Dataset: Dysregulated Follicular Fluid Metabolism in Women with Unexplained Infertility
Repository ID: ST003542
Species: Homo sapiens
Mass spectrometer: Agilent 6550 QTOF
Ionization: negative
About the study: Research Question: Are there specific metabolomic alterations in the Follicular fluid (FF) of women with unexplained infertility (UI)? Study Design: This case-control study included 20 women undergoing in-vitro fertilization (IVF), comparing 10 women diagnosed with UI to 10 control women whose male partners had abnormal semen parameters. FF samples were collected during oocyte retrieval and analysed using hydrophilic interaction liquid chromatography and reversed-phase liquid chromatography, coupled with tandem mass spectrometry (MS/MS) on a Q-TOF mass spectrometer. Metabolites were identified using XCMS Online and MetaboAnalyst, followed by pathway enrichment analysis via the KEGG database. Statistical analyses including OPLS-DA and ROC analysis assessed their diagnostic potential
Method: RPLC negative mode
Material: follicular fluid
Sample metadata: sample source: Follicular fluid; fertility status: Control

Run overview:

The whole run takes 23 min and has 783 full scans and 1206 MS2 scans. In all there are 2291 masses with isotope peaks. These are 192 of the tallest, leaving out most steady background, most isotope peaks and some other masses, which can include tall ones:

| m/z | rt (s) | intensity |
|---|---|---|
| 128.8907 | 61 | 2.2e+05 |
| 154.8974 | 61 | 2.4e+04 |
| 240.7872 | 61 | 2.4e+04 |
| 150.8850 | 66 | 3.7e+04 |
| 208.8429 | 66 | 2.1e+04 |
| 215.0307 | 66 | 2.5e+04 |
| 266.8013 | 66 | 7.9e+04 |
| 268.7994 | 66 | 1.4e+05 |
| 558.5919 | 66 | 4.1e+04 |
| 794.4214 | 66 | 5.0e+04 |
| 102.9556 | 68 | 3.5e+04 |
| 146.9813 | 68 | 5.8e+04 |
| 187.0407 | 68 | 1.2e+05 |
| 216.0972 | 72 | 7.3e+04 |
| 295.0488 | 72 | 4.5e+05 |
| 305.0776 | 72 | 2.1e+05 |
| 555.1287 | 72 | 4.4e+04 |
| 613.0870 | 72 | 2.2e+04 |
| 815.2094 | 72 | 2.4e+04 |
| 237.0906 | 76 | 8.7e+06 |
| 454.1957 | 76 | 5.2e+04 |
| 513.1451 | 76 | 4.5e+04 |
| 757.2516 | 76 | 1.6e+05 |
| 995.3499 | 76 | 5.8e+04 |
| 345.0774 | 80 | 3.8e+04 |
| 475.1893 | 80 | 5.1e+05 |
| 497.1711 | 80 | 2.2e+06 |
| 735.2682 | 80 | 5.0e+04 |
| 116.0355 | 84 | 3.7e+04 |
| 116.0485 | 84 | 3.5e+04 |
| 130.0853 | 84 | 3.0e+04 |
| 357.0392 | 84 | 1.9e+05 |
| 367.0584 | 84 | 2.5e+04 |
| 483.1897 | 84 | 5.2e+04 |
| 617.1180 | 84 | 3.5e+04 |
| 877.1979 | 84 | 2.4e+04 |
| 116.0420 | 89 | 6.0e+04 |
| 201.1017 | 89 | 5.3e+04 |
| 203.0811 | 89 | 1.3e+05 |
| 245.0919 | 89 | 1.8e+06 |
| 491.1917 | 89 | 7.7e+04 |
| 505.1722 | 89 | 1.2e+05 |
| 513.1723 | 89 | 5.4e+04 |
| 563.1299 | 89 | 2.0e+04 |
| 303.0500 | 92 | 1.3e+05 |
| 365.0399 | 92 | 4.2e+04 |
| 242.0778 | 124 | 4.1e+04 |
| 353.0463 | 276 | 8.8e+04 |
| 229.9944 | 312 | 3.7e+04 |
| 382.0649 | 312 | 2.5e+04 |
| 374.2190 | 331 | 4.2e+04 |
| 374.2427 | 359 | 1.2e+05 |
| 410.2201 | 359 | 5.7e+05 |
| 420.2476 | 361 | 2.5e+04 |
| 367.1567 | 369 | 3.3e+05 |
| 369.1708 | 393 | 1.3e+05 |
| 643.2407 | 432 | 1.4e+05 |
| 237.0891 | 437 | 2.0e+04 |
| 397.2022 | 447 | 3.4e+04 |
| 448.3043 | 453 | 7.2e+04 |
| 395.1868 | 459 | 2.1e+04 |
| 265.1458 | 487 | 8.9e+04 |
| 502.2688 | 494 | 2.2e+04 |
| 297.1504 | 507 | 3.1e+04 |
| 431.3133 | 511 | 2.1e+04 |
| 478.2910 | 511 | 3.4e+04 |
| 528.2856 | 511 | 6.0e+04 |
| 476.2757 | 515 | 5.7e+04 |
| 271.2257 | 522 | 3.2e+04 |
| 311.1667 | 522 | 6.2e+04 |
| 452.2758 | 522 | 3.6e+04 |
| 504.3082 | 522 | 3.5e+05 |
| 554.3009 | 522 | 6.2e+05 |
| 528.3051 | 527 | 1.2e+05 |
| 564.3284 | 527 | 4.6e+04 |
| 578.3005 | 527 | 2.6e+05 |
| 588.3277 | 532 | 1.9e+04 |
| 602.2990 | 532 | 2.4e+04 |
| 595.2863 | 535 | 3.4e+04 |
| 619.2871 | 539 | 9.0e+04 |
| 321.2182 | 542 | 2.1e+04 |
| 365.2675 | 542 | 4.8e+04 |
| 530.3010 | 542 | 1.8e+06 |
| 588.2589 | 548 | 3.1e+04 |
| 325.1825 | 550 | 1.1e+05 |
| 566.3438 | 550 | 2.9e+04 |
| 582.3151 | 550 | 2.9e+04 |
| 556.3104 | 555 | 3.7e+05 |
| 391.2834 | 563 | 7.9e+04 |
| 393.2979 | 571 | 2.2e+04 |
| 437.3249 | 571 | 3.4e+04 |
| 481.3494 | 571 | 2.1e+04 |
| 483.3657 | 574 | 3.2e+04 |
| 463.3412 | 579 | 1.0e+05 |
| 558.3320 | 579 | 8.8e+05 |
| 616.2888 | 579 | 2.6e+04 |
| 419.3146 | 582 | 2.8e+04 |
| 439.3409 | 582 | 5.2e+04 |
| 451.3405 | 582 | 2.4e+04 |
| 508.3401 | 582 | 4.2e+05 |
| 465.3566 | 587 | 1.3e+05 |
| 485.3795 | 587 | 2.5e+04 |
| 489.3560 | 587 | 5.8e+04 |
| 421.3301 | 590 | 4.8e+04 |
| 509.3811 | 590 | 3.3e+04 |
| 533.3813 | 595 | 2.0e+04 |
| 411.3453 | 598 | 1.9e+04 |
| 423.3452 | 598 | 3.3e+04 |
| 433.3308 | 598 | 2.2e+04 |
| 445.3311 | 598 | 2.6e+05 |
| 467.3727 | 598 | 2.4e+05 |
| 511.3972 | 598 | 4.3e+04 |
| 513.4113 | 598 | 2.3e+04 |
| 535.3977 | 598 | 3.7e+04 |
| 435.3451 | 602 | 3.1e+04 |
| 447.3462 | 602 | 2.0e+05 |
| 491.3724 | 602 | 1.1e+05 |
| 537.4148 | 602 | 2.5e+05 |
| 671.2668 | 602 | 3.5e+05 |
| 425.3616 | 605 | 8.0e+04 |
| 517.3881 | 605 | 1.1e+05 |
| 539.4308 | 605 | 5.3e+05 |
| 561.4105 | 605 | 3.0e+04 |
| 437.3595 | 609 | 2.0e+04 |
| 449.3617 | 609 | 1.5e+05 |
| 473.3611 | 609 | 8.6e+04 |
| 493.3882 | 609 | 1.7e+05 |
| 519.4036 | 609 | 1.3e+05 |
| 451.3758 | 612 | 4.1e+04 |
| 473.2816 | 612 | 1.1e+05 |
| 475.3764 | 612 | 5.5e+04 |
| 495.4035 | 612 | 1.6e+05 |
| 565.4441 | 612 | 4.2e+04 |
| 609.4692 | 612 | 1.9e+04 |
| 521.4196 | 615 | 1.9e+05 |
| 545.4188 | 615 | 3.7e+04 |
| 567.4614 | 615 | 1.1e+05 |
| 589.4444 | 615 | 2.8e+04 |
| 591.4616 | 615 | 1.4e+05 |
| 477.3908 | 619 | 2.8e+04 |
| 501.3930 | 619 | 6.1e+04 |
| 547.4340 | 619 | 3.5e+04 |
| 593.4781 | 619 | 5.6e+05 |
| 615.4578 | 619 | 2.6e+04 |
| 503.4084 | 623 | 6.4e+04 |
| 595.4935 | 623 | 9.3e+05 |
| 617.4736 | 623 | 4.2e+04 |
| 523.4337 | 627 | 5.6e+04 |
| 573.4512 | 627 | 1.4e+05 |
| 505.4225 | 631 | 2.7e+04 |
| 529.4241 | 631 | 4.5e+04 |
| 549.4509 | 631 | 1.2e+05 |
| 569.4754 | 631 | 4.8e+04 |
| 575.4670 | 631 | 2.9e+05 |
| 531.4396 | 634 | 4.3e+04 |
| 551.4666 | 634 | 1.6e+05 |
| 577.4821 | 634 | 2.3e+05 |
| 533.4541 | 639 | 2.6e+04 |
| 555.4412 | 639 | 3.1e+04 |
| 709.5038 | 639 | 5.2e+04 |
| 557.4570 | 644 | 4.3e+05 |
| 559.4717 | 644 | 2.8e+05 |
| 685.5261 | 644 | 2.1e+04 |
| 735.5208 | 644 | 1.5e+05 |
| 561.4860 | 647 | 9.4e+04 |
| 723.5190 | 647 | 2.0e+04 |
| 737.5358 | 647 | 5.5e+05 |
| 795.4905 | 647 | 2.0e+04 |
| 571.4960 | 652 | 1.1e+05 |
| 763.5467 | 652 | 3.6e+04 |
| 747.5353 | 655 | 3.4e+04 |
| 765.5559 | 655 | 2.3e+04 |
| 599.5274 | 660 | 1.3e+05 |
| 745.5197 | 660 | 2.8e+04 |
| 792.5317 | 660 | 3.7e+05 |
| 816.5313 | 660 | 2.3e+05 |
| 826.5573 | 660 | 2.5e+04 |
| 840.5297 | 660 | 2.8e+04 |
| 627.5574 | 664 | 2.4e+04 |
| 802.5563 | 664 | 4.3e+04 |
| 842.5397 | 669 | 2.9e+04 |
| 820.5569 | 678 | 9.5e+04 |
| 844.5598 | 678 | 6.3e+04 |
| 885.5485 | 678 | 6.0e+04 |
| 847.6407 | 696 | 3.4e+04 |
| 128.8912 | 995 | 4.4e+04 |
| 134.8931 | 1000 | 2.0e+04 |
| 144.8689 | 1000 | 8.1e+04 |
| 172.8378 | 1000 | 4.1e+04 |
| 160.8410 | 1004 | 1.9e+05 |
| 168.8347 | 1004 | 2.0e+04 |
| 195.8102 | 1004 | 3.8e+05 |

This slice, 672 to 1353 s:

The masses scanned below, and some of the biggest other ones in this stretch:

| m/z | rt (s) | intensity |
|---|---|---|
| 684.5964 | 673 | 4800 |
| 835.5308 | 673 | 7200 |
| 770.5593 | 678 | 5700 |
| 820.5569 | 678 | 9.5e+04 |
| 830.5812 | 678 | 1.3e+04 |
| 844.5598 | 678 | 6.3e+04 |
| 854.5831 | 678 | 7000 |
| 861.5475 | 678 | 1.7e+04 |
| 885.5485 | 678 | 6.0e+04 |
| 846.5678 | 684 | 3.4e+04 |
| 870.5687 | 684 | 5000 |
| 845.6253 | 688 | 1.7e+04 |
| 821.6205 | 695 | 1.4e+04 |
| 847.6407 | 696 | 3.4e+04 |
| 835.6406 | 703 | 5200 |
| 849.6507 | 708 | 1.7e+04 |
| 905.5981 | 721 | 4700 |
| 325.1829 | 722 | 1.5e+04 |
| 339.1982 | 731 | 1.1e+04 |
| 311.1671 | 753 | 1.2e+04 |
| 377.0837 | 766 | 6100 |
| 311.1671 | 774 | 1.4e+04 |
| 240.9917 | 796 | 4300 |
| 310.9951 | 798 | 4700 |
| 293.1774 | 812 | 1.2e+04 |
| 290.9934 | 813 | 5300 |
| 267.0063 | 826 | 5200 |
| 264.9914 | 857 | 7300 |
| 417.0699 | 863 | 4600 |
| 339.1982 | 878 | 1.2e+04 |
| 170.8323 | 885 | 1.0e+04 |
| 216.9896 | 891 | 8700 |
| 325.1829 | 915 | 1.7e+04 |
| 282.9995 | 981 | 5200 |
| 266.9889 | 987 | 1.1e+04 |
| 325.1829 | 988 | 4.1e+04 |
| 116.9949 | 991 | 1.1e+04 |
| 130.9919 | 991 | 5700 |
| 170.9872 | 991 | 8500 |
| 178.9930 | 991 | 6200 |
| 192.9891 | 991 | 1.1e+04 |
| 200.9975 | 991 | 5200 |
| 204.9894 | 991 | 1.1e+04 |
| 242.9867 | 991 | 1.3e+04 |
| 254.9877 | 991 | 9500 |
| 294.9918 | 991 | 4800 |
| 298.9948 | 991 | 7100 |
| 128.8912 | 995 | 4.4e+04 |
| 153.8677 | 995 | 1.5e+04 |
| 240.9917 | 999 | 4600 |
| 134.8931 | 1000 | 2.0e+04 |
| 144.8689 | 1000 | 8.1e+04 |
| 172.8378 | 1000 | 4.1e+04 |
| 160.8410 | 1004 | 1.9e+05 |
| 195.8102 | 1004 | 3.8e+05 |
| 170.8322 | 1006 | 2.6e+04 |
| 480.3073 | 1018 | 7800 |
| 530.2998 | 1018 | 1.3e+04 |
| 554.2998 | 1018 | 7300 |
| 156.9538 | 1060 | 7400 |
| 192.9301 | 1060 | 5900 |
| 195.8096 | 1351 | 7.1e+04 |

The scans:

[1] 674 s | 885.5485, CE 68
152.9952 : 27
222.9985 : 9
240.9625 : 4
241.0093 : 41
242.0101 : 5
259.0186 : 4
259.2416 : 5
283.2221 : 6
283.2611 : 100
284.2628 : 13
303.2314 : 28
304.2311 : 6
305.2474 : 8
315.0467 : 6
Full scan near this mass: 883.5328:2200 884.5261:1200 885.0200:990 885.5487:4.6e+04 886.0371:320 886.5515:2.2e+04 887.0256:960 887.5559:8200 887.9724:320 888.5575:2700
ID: phosphatidylinositol; PI 18:0_20:4; C47H83O13P; [M-H]-. Double-bond positions are not determined.
Fragment ions:
  305.2474 = C20H33O2-
  303.2314 = C20H31O2-
  283.2611 = C18H35O2-
  259.2416 = C19H31-
  241.0093 = C6H10O8P-
  222.9985 = C6H8O7P-
  152.9952 = C3H6O5P-

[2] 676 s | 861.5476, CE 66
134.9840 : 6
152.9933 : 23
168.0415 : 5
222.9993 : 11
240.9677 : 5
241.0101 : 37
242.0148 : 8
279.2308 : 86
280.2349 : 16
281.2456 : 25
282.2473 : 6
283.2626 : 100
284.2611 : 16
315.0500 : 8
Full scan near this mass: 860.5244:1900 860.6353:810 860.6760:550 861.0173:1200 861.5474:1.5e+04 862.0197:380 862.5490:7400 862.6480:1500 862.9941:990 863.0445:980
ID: PI 18:0_18:2, C45H83O13P, [M-H]-; phosphatidylinositol by its class-specific fragments. Double-bond positions are not determined.
Fragment ions:
  315.0500 = C16H11O7-
  283.2626 = C18H35O2-
  281.2456 = C18H33O2-
  279.2308 = C18H31O2-
  241.0101 = C6H10O8P-
  222.9993 = C6H8O7P-
  134.9840 = C3H4O4P-

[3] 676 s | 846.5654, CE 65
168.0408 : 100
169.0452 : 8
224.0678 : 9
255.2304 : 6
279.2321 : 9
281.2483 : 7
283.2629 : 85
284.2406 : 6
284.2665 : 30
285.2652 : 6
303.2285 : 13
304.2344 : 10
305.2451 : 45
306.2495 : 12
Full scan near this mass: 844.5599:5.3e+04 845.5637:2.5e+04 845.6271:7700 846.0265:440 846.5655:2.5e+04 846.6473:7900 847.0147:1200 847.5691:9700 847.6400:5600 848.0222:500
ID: Tentatively the lipid PC 40:7;O (C48H82NO9P, [M-H]-).
Fragment ions:
  305.2451 = C20H33O2-
  283.2629 = C18H35O2-
  279.2321 = C18H31O2-
  255.2304 = C16H31O2-
  224.0678 = C7H15NO5P-
  168.0408 = C4H11NO4P-

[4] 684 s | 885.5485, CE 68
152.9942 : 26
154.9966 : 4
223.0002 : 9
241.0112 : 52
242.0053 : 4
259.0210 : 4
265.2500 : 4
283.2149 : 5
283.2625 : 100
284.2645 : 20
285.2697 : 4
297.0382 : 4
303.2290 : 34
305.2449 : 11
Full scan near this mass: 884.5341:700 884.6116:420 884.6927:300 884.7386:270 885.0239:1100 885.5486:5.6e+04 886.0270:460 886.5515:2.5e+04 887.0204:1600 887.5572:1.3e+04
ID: Lipid: PI 18:0_20:4 (C47H83O13P, [M-H]-).
Fragment ions:
  305.2449 = C20H33O2-
  303.2290 = C20H31O2-
  297.0382 = C16H9O6-
  283.2625 = C18H35O2-
  259.0210 = C6H12O9P-
  223.0002 = C6H8O7P-
  152.9942 = C3H6O5P-

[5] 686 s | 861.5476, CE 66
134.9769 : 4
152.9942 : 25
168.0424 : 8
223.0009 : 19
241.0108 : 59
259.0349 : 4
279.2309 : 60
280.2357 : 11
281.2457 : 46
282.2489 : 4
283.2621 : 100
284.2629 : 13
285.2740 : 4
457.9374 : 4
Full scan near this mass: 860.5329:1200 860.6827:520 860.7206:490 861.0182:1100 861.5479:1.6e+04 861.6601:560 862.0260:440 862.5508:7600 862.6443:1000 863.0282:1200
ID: PI 36:2, C45H83O13P, [M-H]-; phosphatidylinositol by its class-specific fragments.
Fragment ions:
  283.2621 = C18H35O2-
  281.2457 = C18H33O2-
  279.2309 = C18H31O2-
  259.0349 = C10H12O6P-
  241.0108 = C6H10O8P-
  152.9942 = C3H6O5P-

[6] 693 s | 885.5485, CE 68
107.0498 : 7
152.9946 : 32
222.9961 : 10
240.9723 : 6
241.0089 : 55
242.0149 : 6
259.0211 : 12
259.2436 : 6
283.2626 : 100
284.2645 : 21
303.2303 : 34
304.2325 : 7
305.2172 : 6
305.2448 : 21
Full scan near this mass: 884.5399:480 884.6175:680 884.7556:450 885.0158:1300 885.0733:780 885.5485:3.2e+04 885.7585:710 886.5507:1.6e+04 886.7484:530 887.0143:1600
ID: Lipid: PI 18:0_20:4 (C47H83O13P, [M-H]-).
Fragment ions:
  305.2448 = C20H33O2-
  303.2303 = C20H31O2-
  283.2626 = C18H35O2-
  259.0211 = C6H12O9P-
  241.0089 = C6H10O8P-
  240.9723 = C5H6O9P-
  152.9946 = C3H6O5P-
  107.0498 = C7H7O-

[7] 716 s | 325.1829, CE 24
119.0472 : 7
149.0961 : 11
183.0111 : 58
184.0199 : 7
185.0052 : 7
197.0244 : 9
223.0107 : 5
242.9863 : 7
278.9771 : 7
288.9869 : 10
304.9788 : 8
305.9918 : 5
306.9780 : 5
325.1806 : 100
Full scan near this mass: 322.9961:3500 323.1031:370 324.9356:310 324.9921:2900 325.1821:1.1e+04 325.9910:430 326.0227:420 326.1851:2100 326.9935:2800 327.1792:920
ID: C18H29O3S-; most likely C18H30O3S as [M-H]-. No structure assigned. Class: Benzene and substituted derivatives.
Fragment ions:
  325.1806 = precursor
  183.0111 = C8H7O3S-
  149.0961 = C10H13O-
Possible structures for C18H30O3S [M-H]- (probability):
  24% Dodecylbenzenesulfonic acid, CCCCCCCCCCCCc1ccc(S(=O)(=O)O)cc1
  11% 4-dodecan-3-ylbenzenesulfonic acid, CCCCCCCCCC(CC)c1ccc(S(=O)(=O)O)cc1
  5% 2-dodecylbenzenesulfonic acid, CCCCCCCCCCCCc1ccccc1S(=O)(=O)O
  60% other

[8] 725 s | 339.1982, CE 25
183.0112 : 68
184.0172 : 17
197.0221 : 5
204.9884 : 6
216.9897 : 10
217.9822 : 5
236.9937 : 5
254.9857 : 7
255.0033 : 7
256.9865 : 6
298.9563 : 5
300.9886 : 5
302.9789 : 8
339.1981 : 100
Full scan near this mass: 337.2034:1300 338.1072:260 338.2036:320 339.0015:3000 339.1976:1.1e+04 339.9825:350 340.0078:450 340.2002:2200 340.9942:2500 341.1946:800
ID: C19H31O3S-; most likely C19H32O3S as [M-H]-. No structure assigned.
Fragment ions:
  339.1981 = precursor
  183.0112 = C8H7O3S-
Possible structures for C19H32O3S [M-H]- (probability):
  32% 4-tridecylbenzenesulfonic acid, CCCCCCCCCCCCCc1ccc(S(=O)(=O)O)cc1
  3% 4-tridecan-3-ylbenzenesulfonic acid, CCCCCCCCCCC(CC)c1ccc(S(=O)(=O)O)cc1
  65% other

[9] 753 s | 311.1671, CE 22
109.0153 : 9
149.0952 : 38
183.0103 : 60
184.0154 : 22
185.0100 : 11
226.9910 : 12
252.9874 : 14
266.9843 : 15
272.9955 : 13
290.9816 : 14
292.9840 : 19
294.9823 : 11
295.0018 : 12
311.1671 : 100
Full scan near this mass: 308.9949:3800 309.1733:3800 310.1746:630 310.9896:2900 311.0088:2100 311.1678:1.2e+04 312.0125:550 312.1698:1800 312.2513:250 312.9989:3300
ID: Best ion formula, uncertain: C17H27O3S-. A better scan would help confirm this.

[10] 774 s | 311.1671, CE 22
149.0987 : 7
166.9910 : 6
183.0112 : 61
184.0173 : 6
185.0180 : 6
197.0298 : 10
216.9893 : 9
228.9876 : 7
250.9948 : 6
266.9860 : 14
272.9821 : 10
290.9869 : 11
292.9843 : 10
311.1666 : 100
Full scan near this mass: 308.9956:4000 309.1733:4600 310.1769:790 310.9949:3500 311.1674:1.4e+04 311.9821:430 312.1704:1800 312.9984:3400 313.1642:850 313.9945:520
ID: C17H27O3S-; most likely C17H28O3S as [M-H]-. No structure assigned.

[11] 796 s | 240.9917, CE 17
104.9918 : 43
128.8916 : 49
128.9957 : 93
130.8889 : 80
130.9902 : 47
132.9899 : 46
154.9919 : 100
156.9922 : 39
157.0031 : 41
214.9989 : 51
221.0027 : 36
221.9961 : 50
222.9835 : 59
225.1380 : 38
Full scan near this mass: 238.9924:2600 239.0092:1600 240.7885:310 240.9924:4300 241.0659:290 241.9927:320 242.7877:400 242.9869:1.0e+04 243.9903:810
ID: Mass differences fit C3H2O3 to 154.9919.

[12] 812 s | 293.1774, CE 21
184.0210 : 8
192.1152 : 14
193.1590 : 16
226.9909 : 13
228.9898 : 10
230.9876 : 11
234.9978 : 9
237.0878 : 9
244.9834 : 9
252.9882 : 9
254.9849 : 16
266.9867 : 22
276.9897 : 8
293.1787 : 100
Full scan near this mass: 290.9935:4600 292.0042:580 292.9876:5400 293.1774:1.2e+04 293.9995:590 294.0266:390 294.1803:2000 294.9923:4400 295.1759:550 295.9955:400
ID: No annotation.

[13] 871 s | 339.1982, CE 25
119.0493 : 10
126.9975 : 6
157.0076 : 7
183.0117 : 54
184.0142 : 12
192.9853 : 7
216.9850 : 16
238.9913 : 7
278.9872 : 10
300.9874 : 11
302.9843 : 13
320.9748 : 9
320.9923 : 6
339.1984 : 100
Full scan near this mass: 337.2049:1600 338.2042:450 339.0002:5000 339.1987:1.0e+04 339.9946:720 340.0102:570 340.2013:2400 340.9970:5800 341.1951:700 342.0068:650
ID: Formula candidates: C19H31O3S- 0.12.

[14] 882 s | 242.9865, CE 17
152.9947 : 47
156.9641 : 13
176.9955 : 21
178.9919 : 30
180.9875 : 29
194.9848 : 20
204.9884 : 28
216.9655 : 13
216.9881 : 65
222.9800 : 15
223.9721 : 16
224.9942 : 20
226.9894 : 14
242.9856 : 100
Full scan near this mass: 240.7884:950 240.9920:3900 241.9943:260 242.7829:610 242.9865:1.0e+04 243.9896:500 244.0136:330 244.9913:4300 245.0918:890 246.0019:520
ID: Mass differences fit HF to 222.9800.

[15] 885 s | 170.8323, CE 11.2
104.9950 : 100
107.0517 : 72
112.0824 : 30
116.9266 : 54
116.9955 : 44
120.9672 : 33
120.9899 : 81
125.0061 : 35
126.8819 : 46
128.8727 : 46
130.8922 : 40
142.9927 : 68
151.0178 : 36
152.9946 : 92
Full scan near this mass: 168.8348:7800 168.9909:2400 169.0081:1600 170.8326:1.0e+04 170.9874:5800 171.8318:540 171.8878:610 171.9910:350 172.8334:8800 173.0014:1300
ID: Likely inorganic or metal-containing ion. A better scan would help confirm this.

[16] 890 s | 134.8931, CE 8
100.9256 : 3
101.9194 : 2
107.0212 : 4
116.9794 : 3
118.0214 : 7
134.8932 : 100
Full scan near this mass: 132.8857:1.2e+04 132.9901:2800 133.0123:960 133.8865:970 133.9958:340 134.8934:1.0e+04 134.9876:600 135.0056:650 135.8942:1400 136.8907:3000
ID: Likely inorganic or metal-containing ion. A better scan would help confirm this.

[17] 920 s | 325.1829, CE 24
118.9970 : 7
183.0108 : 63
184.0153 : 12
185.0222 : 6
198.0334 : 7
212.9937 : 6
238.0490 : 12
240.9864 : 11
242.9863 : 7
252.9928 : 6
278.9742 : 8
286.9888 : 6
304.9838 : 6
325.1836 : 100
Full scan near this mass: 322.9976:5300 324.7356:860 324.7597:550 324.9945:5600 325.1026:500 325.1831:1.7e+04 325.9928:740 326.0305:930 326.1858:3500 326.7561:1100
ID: Best ion formula, uncertain: C18H29O3S-.
Fragment ions:
  325.1836 = precursor
  198.0334 = C9H10O3S-•
  183.0108 = C8H7O3S-
Possible structures for C18H30O3S [M-H]- (probability):
  19% Dodecylbenzenesulfonic acid, CCCCCCCCCCCCc1ccc(S(=O)(=O)O)cc1
  7% 2-dodecylbenzenesulfonic acid, CCCCCCCCCCCCc1ccccc1S(=O)(=O)O
  7% 4-dodecan-3-ylbenzenesulfonic acid, CCCCCCCCCC(CC)c1ccc(S(=O)(=O)O)cc1
  67% other

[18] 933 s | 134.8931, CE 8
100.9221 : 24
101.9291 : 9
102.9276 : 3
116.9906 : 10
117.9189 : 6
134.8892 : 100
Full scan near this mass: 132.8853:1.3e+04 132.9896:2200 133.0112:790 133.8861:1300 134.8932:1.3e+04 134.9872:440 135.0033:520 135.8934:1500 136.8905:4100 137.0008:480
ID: Likely inorganic or metal-containing ion. A better scan would help confirm this.

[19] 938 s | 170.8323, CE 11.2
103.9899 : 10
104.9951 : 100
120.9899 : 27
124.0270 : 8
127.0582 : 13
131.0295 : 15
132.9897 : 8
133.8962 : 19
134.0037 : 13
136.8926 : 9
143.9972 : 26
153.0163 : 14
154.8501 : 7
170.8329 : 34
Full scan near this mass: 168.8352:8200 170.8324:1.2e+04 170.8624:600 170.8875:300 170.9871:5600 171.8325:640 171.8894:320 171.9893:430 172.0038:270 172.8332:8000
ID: Likely inorganic or metal-containing ion. A better scan would help confirm this.

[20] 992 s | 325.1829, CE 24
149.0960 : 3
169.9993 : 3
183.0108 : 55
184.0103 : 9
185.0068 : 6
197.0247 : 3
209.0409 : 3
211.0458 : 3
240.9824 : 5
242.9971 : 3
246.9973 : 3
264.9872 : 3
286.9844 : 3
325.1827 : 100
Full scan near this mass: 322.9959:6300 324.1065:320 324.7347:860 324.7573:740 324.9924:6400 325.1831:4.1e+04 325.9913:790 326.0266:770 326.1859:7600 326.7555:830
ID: C18H29O3S-; most likely C18H30O3S as [M-H]-. No structure assigned.
Fragment ions:
  325.1827 = precursor
  183.0108 = C8H7O3S-
  149.0960 = C10H13O-
Possible structures for C18H30O3S [M-H]- (probability):
  8% 4-dodecan-3-ylbenzenesulfonic acid, CCCCCCCCCC(CC)c1ccc(S(=O)(=O)O)cc1
  4% Dodecylbenzenesulfonic acid, CCCCCCCCCCCCc1ccc(S(=O)(=O)O)cc1
  88% other

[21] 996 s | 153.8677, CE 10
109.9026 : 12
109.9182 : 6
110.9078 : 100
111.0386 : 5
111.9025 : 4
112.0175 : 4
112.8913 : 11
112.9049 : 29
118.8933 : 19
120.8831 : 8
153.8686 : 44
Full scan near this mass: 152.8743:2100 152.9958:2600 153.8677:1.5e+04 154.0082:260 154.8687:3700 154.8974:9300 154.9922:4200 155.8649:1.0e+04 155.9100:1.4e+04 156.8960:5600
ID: Likely inorganic or metal-containing ion.

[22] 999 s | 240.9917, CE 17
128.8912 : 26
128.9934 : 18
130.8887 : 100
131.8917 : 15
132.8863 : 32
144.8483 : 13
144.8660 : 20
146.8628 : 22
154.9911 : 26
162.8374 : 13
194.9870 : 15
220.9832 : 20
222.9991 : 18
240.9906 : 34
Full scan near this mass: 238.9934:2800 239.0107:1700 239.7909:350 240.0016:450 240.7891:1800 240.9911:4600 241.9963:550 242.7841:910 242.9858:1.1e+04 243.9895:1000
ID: Mass differences fit CH2O2 to 194.9870, C3H2O3 to 154.9911.

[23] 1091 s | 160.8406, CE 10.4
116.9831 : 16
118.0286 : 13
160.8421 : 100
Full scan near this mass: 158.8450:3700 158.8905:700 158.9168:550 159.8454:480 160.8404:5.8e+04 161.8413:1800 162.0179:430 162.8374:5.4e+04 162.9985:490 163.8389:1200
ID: Likely inorganic or metal-containing ion. A better scan would help confirm this.

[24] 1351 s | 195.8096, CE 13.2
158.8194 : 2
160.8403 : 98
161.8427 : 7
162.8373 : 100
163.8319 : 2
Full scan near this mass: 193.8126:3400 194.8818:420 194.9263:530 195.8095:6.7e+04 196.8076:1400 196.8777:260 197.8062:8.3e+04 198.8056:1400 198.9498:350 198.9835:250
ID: Likely inorganic or metal-containing ion.

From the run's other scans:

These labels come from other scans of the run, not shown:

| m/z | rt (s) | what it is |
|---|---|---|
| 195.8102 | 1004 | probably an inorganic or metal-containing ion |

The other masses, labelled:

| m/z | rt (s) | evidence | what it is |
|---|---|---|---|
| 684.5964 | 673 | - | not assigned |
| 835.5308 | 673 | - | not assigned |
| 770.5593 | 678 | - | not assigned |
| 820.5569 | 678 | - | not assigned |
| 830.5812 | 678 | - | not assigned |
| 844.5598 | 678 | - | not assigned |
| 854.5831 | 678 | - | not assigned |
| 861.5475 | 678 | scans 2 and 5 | PI 18:0_18:2, C45H83O13P [M-H]- |
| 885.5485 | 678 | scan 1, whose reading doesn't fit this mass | not assigned |
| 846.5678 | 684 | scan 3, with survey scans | probably an isotope peak of 844.5598, and not the ion that its scan alone suggests |
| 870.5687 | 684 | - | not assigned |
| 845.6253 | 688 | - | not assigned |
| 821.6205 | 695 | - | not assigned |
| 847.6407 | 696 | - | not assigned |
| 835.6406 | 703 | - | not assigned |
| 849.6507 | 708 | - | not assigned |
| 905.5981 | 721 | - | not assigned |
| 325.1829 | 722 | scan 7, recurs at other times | probably C18H30O3S [M-H]- (perhaps background, or a peak's tail) |
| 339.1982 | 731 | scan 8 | probably C19H32O3S [M-H]- |
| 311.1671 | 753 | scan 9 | tentatively C17H27O3S- |
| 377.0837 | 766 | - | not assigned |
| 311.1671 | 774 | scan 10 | probably C17H28O3S [M-H]- |
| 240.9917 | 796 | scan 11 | not assigned |
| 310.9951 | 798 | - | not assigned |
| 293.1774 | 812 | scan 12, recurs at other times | not assigned (perhaps background, or a peak's tail) |
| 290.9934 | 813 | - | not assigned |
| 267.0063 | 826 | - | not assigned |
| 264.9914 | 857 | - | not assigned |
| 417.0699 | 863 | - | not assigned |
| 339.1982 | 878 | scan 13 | not assigned |
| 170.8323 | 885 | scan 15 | probably an inorganic or metal-containing ion |
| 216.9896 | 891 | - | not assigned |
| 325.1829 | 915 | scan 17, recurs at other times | tentatively C18H29O3S- (perhaps background, or a peak's tail) |
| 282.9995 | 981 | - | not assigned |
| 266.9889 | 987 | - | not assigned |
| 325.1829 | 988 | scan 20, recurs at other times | probably C18H30O3S [M-H]- (perhaps background, or a peak's tail) |
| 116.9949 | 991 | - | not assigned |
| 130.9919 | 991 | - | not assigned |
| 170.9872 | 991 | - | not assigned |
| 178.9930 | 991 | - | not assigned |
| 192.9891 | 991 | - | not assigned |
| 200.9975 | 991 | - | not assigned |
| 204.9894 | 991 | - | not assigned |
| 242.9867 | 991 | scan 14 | not assigned |
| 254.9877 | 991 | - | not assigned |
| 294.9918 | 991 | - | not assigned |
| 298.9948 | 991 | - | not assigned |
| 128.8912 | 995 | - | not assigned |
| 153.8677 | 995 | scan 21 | probably an inorganic or metal-containing ion |
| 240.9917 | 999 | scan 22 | not assigned |
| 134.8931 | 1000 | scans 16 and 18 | probably an inorganic or metal-containing ion |
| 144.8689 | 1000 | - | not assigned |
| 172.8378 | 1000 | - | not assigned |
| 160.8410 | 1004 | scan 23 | probably an inorganic or metal-containing ion |
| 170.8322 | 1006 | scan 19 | probably an inorganic or metal-containing ion |
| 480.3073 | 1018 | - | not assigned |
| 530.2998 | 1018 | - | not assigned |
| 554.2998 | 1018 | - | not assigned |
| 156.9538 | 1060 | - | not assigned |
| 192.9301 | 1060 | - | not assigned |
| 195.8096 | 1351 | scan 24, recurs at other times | probably an inorganic or metal-containing ion (perhaps background, or a peak's tail) |